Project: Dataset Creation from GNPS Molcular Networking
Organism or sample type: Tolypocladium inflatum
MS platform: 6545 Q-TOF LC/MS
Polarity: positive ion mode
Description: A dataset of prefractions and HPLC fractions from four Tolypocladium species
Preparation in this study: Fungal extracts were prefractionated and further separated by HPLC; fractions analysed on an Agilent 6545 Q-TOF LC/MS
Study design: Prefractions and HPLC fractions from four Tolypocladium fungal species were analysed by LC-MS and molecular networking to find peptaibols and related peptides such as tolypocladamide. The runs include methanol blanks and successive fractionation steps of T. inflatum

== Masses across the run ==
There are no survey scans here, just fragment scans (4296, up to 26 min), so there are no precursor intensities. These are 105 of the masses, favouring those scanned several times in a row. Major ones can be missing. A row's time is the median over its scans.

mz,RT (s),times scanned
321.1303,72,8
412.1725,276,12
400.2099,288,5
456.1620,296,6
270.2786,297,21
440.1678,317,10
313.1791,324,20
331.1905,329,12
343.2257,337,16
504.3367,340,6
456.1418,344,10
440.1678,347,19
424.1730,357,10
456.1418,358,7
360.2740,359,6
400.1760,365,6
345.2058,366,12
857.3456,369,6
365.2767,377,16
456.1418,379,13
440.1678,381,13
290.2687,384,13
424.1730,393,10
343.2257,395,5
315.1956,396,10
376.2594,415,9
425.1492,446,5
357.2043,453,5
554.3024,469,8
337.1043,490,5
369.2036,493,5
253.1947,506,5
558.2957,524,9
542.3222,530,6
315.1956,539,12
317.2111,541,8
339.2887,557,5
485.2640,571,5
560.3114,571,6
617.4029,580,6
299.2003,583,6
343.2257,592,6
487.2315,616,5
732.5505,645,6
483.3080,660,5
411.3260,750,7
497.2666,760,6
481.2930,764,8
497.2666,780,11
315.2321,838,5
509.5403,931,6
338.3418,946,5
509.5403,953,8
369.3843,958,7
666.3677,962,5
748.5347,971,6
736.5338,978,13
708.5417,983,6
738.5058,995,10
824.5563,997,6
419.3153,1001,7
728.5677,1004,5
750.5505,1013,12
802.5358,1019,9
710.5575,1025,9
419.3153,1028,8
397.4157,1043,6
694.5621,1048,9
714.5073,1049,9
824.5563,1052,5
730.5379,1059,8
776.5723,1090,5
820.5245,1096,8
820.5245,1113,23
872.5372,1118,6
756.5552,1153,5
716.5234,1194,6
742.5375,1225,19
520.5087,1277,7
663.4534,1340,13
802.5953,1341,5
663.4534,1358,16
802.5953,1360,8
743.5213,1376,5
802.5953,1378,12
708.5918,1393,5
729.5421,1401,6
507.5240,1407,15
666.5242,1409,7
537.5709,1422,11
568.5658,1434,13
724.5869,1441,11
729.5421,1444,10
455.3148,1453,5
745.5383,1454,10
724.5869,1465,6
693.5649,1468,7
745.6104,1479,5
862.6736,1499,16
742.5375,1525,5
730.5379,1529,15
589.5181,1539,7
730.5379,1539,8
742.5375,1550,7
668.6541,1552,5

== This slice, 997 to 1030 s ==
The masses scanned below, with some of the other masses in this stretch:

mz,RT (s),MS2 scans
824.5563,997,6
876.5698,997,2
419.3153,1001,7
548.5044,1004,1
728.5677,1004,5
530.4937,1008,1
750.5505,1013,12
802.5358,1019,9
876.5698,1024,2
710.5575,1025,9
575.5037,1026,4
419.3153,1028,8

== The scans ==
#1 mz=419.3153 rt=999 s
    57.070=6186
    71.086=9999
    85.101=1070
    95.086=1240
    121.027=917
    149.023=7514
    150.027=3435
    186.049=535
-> Neutral formula C26H42O4 ([M+H]+); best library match Diisononyl phthalate, SMILES CC(C)CCCCCCOC(=O)c1ccccc1C(=O)OCCCCCCC(C)C. Stereochemistry is not determined.
Peaks: 149.023: C8H5O3+; 85.101: C6H13+; 71.086: C5H11+; 57.070: C4H9+

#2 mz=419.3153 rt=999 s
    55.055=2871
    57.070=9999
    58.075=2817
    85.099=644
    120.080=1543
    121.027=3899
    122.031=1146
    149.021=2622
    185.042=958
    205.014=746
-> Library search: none. Formula: undetermined. Fragments with one fitting formula: 57.070 C4H9+, 55.055 C4H7+.

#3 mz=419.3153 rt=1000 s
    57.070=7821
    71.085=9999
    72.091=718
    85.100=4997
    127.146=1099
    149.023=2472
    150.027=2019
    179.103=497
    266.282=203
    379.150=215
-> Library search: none. Formula: undetermined. Fragments with one fitting formula: 71.085 C5H11+, 57.070 C4H9+.

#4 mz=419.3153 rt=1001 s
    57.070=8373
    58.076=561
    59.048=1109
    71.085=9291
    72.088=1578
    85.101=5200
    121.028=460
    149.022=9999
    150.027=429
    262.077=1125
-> Diisononyl phthalate, C26H42O4, [M+H]+, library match (level 2). SMILES CC(C)CCCCCCOC(=O)c1ccccc1C(=O)OCCCCCCC(C)C Could also be Maxacalcitol (C=C1C(=CC=C2CCCC3(C)C2CCC3C(C)OCCC(C)(C)O)CC(O)CC1O).
Peaks: 121.028: C7H5O2+; 85.101: C6H13+; 71.085: C5H11+; 57.070: C4H9+

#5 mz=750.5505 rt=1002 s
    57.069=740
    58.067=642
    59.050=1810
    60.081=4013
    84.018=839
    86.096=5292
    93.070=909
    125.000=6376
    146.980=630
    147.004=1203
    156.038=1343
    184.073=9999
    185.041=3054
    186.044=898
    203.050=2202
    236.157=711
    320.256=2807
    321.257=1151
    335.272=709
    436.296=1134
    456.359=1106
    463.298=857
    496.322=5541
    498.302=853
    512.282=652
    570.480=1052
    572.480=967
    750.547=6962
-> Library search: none. Formula: undetermined. Fragments with one fitting formula: 93.070 C7H9+, 86.096 C5H12N+, 60.081 C3H10N+.

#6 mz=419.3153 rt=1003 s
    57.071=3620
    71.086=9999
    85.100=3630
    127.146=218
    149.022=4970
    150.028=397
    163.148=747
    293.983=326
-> C26H43O4+; most likely C26H42O4 as [M+H]+. No structure assigned. Estimated probability 0.85. Class: Benzene and substituted derivatives. A better scan would help confirm this.
Possible structures for C26H42O4 [M+H]+ (probability): Diisononyl phthalate, CC(C)CCCCCCOC(=O)c1ccccc1C(=O)OCCCCCCC(C)C 0.05; Octyl decyl phthalate, CCCCCCCCCCOC(=O)c1ccccc1C(=O)OCCCCCCCC 0.04; bis(2,3-dimethylheptan-2-yl) benzene-1,2-dicarboxylate, CCCCC(C)C(C)(C)OC(=O)c1ccccc1C(=O)OC(C)(C)C(C)CCCC 0.03; Dinonyl phthalate, CCCCCCCCCOC(=O)c1ccccc1C(=O)OCCCCCCCCC 0.03; none of these 0.85
Peaks: 163.148: C12H19+; 149.022: C8H5O3+; 71.086: C5H11+; 57.071: C4H9+

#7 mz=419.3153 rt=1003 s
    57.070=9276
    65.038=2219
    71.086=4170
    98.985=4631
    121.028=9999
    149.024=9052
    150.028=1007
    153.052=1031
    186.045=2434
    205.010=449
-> [M+H]+ of C26H42O4; a weak lead is Diisononyl phthalate, CC(C)CCCCCCOC(=O)c1ccccc1C(=O)OCCCCCCC(C)C or something close to it. Estimated probability 0.58.
Peaks: 149.024: C8H5O3+; 121.028: C7H5O2+; 71.086: C5H11+; 65.038: C5H5+; 57.070: C4H9+

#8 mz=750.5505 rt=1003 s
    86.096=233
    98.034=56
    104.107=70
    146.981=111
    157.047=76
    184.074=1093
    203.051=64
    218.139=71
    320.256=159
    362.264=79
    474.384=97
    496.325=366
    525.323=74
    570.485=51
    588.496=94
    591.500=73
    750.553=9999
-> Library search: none. Formula: undetermined. Fragments with one fitting formula: 104.107 C5H14NO+, 98.034 C3H4N3O+, 86.096 C5H12N+.

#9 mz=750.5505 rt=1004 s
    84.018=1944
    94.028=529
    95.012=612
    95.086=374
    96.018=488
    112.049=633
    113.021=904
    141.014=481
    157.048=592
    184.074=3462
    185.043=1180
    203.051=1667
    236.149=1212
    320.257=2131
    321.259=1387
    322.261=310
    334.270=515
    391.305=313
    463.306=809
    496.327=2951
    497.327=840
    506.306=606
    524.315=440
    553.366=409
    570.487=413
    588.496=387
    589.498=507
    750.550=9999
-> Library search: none. Formula: undetermined. Precursor loses C6H10O5 to 588.496, C6H12O6 to 570.487. Fragments with one fitting formula: 95.086 C7H11+.

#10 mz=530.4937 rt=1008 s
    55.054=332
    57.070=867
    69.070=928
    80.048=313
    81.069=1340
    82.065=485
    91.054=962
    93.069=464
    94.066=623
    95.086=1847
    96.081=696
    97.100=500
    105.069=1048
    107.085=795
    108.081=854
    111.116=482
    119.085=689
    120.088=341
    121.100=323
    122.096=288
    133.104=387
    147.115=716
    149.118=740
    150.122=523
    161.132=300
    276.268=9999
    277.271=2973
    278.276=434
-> Best ion formula, uncertain: C35H64NO2+. Estimated probability 0.84.
Peaks: 276.268: C19H34N+; 119.085: C9H11+; 108.081: C7H10N+; 107.085: C8H11+; 105.069: C8H9+; 96.081: C6H10N+; 95.086: C7H11+; 94.066: C6H8N+; 93.069: C7H9+; 91.054: C7H7+; 82.065: C5H8N+; 81.069: C6H9+; 69.070: C5H9+; 57.070: C4H9+

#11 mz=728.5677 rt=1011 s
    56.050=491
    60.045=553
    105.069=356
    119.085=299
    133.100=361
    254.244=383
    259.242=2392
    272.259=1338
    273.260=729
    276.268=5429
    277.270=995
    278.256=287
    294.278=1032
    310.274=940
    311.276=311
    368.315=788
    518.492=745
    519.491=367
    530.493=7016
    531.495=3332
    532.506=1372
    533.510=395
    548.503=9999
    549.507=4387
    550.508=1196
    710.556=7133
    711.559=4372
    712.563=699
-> Lipid HexCer 35:2;O3 (C41H77NO9, [M+H]+); chains and positions are not fixed. Estimated probability 0.94.
Peaks: 710.556: C41H76NO8+ loss of H2O; 548.503: C35H66NO3+; 530.493: C35H64NO2+; 518.492: C34H64NO2+; 368.315: C22H42NO3+; 310.274: C19H36NO2+; 276.268: C19H34N+; 272.259: C16H34NO2+; 259.242: C19H31+; 60.045: C2H6NO+; 56.050: C3H6N+

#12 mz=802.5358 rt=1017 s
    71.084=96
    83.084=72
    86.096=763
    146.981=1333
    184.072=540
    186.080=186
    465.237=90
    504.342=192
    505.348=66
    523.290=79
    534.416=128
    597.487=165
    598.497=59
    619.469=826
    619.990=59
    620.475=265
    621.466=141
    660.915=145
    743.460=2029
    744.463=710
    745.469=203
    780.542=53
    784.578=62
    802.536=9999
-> Lipid PC 36:5 (C44H78NO8P, [M+Na]+); chains and positions are not fixed. Estimated probability 0.94.
Peaks: 802.536: C44H78NNaO8P+ (precursor); 743.460: C41H69NaO8P+ loss of C3H9N; 534.416: C32H56NO5+; 504.342: C24H52NNaO6P+; 465.237: C23H39NaO6P+; 146.981: C2H5NaO4P+; 86.096: C5H12N+

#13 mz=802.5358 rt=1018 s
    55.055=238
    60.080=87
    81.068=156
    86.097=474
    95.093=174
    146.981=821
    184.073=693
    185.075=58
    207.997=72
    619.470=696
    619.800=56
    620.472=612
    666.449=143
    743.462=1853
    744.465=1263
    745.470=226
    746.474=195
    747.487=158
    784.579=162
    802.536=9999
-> Lipid PC 36:5 (C44H78NO8P, [M+Na]+); chains and positions are not fixed. Estimated probability 0.92.
Peaks: 802.536: C44H78NNaO8P+ (precursor); 746.474: C40H70NNaO8P+ loss of C4H8; 743.462: C41H69NaO8P+ loss of C3H9N; 86.097: C5H12N+; 55.055: C4H7+

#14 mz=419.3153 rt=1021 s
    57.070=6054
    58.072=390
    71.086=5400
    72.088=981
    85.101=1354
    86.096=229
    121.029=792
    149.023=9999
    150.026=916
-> [M+H]+, C26H42O4, CC(C)CCCCCCOC(=O)c1ccccc1C(=O)OCCCCCCC(C)C, Diisononyl phthalate [level 2] A positional isomer or stereoisomer could give the same spectrum.
Peaks: 149.023: C8H5O3+; 121.029: C7H5O2+; 85.101: C6H13+; 71.086: C5H11+; 57.070: C4H9+

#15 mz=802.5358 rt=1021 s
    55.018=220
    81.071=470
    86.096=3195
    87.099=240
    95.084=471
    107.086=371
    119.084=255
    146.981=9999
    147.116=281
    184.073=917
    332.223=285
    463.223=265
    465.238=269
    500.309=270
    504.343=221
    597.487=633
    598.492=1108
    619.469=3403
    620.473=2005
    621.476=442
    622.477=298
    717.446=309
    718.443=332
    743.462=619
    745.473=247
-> C44H78NNaO8P+; most likely C44H78NO8P as [M+Na]+. No structure assigned. Estimated probability 0.94.
Peaks: 743.462: C41H69NaO8P+ loss of C3H9N; 598.492: C33H70NNaO4P+; 146.981: C2H5NaO4P+; 86.096: C5H12N+; 81.071: C6H9+

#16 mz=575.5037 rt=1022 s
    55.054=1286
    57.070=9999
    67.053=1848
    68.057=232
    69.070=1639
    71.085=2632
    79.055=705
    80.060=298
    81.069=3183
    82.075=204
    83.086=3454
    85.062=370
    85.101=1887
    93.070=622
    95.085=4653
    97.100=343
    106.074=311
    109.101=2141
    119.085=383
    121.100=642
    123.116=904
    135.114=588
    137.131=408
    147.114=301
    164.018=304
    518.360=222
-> C37H67O4+; most likely C37H68O5 as [M+H-H2O]+. No structure assigned. Estimated probability 0.92. Class: Glycerolipids.
Peaks: 123.116: C9H15+; 121.100: C9H13+; 109.101: C8H13+; 95.085: C7H11+; 93.070: C7H9+; 85.101: C6H13+; 83.086: C6H11+; 81.069: C6H9+; 79.055: C6H7+; 71.085: C5H11+; 69.070: C5H9+; 57.070: C4H9+; 55.054: C4H7+

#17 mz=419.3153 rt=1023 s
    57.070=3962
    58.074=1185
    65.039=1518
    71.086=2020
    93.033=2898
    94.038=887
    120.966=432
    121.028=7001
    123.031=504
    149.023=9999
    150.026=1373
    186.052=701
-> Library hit: Diisononyl phthalate; C26H42O4; [M+H]+; CC(C)CCCCCCOC(=O)c1ccccc1C(=O)OCCCCCCC(C)C. No standard was run, so an isomer is possible.
Peaks: 149.023: C8H5O3+; 121.028: C7H5O2+; 93.033: C6H5O+; 71.086: C5H11+; 65.039: C5H5+; 57.070: C4H9+

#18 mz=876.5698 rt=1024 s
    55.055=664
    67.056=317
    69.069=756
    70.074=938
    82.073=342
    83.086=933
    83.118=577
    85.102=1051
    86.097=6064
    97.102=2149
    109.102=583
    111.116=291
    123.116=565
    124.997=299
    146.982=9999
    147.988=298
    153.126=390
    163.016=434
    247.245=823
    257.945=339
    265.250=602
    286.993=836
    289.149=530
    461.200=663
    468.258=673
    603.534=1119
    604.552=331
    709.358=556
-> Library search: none. Formula: undetermined. Fragments with one fitting formula: 86.097 C5H12N+, 69.069 C5H9+. Possible markers: 86.097 (leucine or isoleucine immonium).

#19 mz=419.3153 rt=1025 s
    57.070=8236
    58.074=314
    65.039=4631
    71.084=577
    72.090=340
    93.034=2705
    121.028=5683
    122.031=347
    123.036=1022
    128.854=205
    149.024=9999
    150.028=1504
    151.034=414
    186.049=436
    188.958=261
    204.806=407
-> Diisononyl phthalate, C26H42O4, [M+H]+, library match (level 2). SMILES CC(C)CCCCCCOC(=O)c1ccccc1C(=O)OCCCCCCC(C)C A positional isomer or stereoisomer could give the same spectrum.
Peaks: 149.024: C8H5O3+; 121.028: C7H5O2+; 93.034: C6H5O+; 65.039: C5H5+; 57.070: C4H9+

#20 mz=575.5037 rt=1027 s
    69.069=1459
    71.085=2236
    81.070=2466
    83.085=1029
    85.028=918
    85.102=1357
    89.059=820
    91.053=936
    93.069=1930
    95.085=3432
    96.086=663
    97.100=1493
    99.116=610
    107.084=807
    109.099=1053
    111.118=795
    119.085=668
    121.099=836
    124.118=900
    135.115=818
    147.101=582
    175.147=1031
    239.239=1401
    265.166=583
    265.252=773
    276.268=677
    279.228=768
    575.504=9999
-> The ion is C37H67O4+. Estimated probability 0.99.
Peaks: 575.504: C37H67O4+ (precursor); 265.252: C18H33O+; 175.147: C13H19+; 147.101: C7H15O3+; 119.085: C9H11+; 99.116: C7H15+; 95.085: C7H11+; 93.069: C7H9+; 85.102: C6H13+; 85.028: C4H5O2+; 83.085: C6H11+; 81.070: C6H9+; 71.085: C5H11+; 69.069: C5H9+

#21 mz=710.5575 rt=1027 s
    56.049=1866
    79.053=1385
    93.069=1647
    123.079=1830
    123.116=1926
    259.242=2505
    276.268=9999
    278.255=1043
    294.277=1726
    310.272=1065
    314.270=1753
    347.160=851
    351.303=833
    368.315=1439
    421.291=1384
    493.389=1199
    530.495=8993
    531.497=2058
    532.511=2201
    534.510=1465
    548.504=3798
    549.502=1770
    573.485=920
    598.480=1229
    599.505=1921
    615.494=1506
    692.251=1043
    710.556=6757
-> The ion is C41H76NO8+. Estimated probability 0.92.
Peaks: 710.556: C41H76NO8+ (precursor); 599.505: C39H67O4+; 549.502: C39H65O+; 548.504: C35H66NO3+; 532.511: C35H66NO2+; 530.495: C35H64NO2+; 493.389: C30H53O5+; 368.315: C22H42NO3+; 276.268: C19H34N+; 259.242: C19H31+; 123.116: C9H15+; 123.079: C8H11O+; 56.049: C3H6N+

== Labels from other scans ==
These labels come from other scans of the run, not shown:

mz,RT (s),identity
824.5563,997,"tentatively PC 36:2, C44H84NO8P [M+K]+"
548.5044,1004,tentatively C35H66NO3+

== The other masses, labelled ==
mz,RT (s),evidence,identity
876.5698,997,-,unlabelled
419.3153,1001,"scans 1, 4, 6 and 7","putatively Diisononyl phthalate or an isomer, C26H42O4 [M+H]+, usually a lab contaminant"
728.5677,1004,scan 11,"HexCer 35:2;O3, C41H77NO9 [M+H]+"
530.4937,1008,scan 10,tentatively C35H64NO2+
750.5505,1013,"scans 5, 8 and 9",unlabelled
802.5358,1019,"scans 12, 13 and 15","PC 36:5, C44H78NO8P [M+Na]+"
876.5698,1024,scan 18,unlabelled
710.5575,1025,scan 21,C41H76NO8+
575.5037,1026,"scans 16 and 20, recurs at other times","probably C37H68O5 [M+H-H2O]+ (perhaps background, or a peak's tail)"
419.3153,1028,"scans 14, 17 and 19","putatively Diisononyl phthalate or an isomer, C26H42O4 [M+H]+, usually a lab contaminant"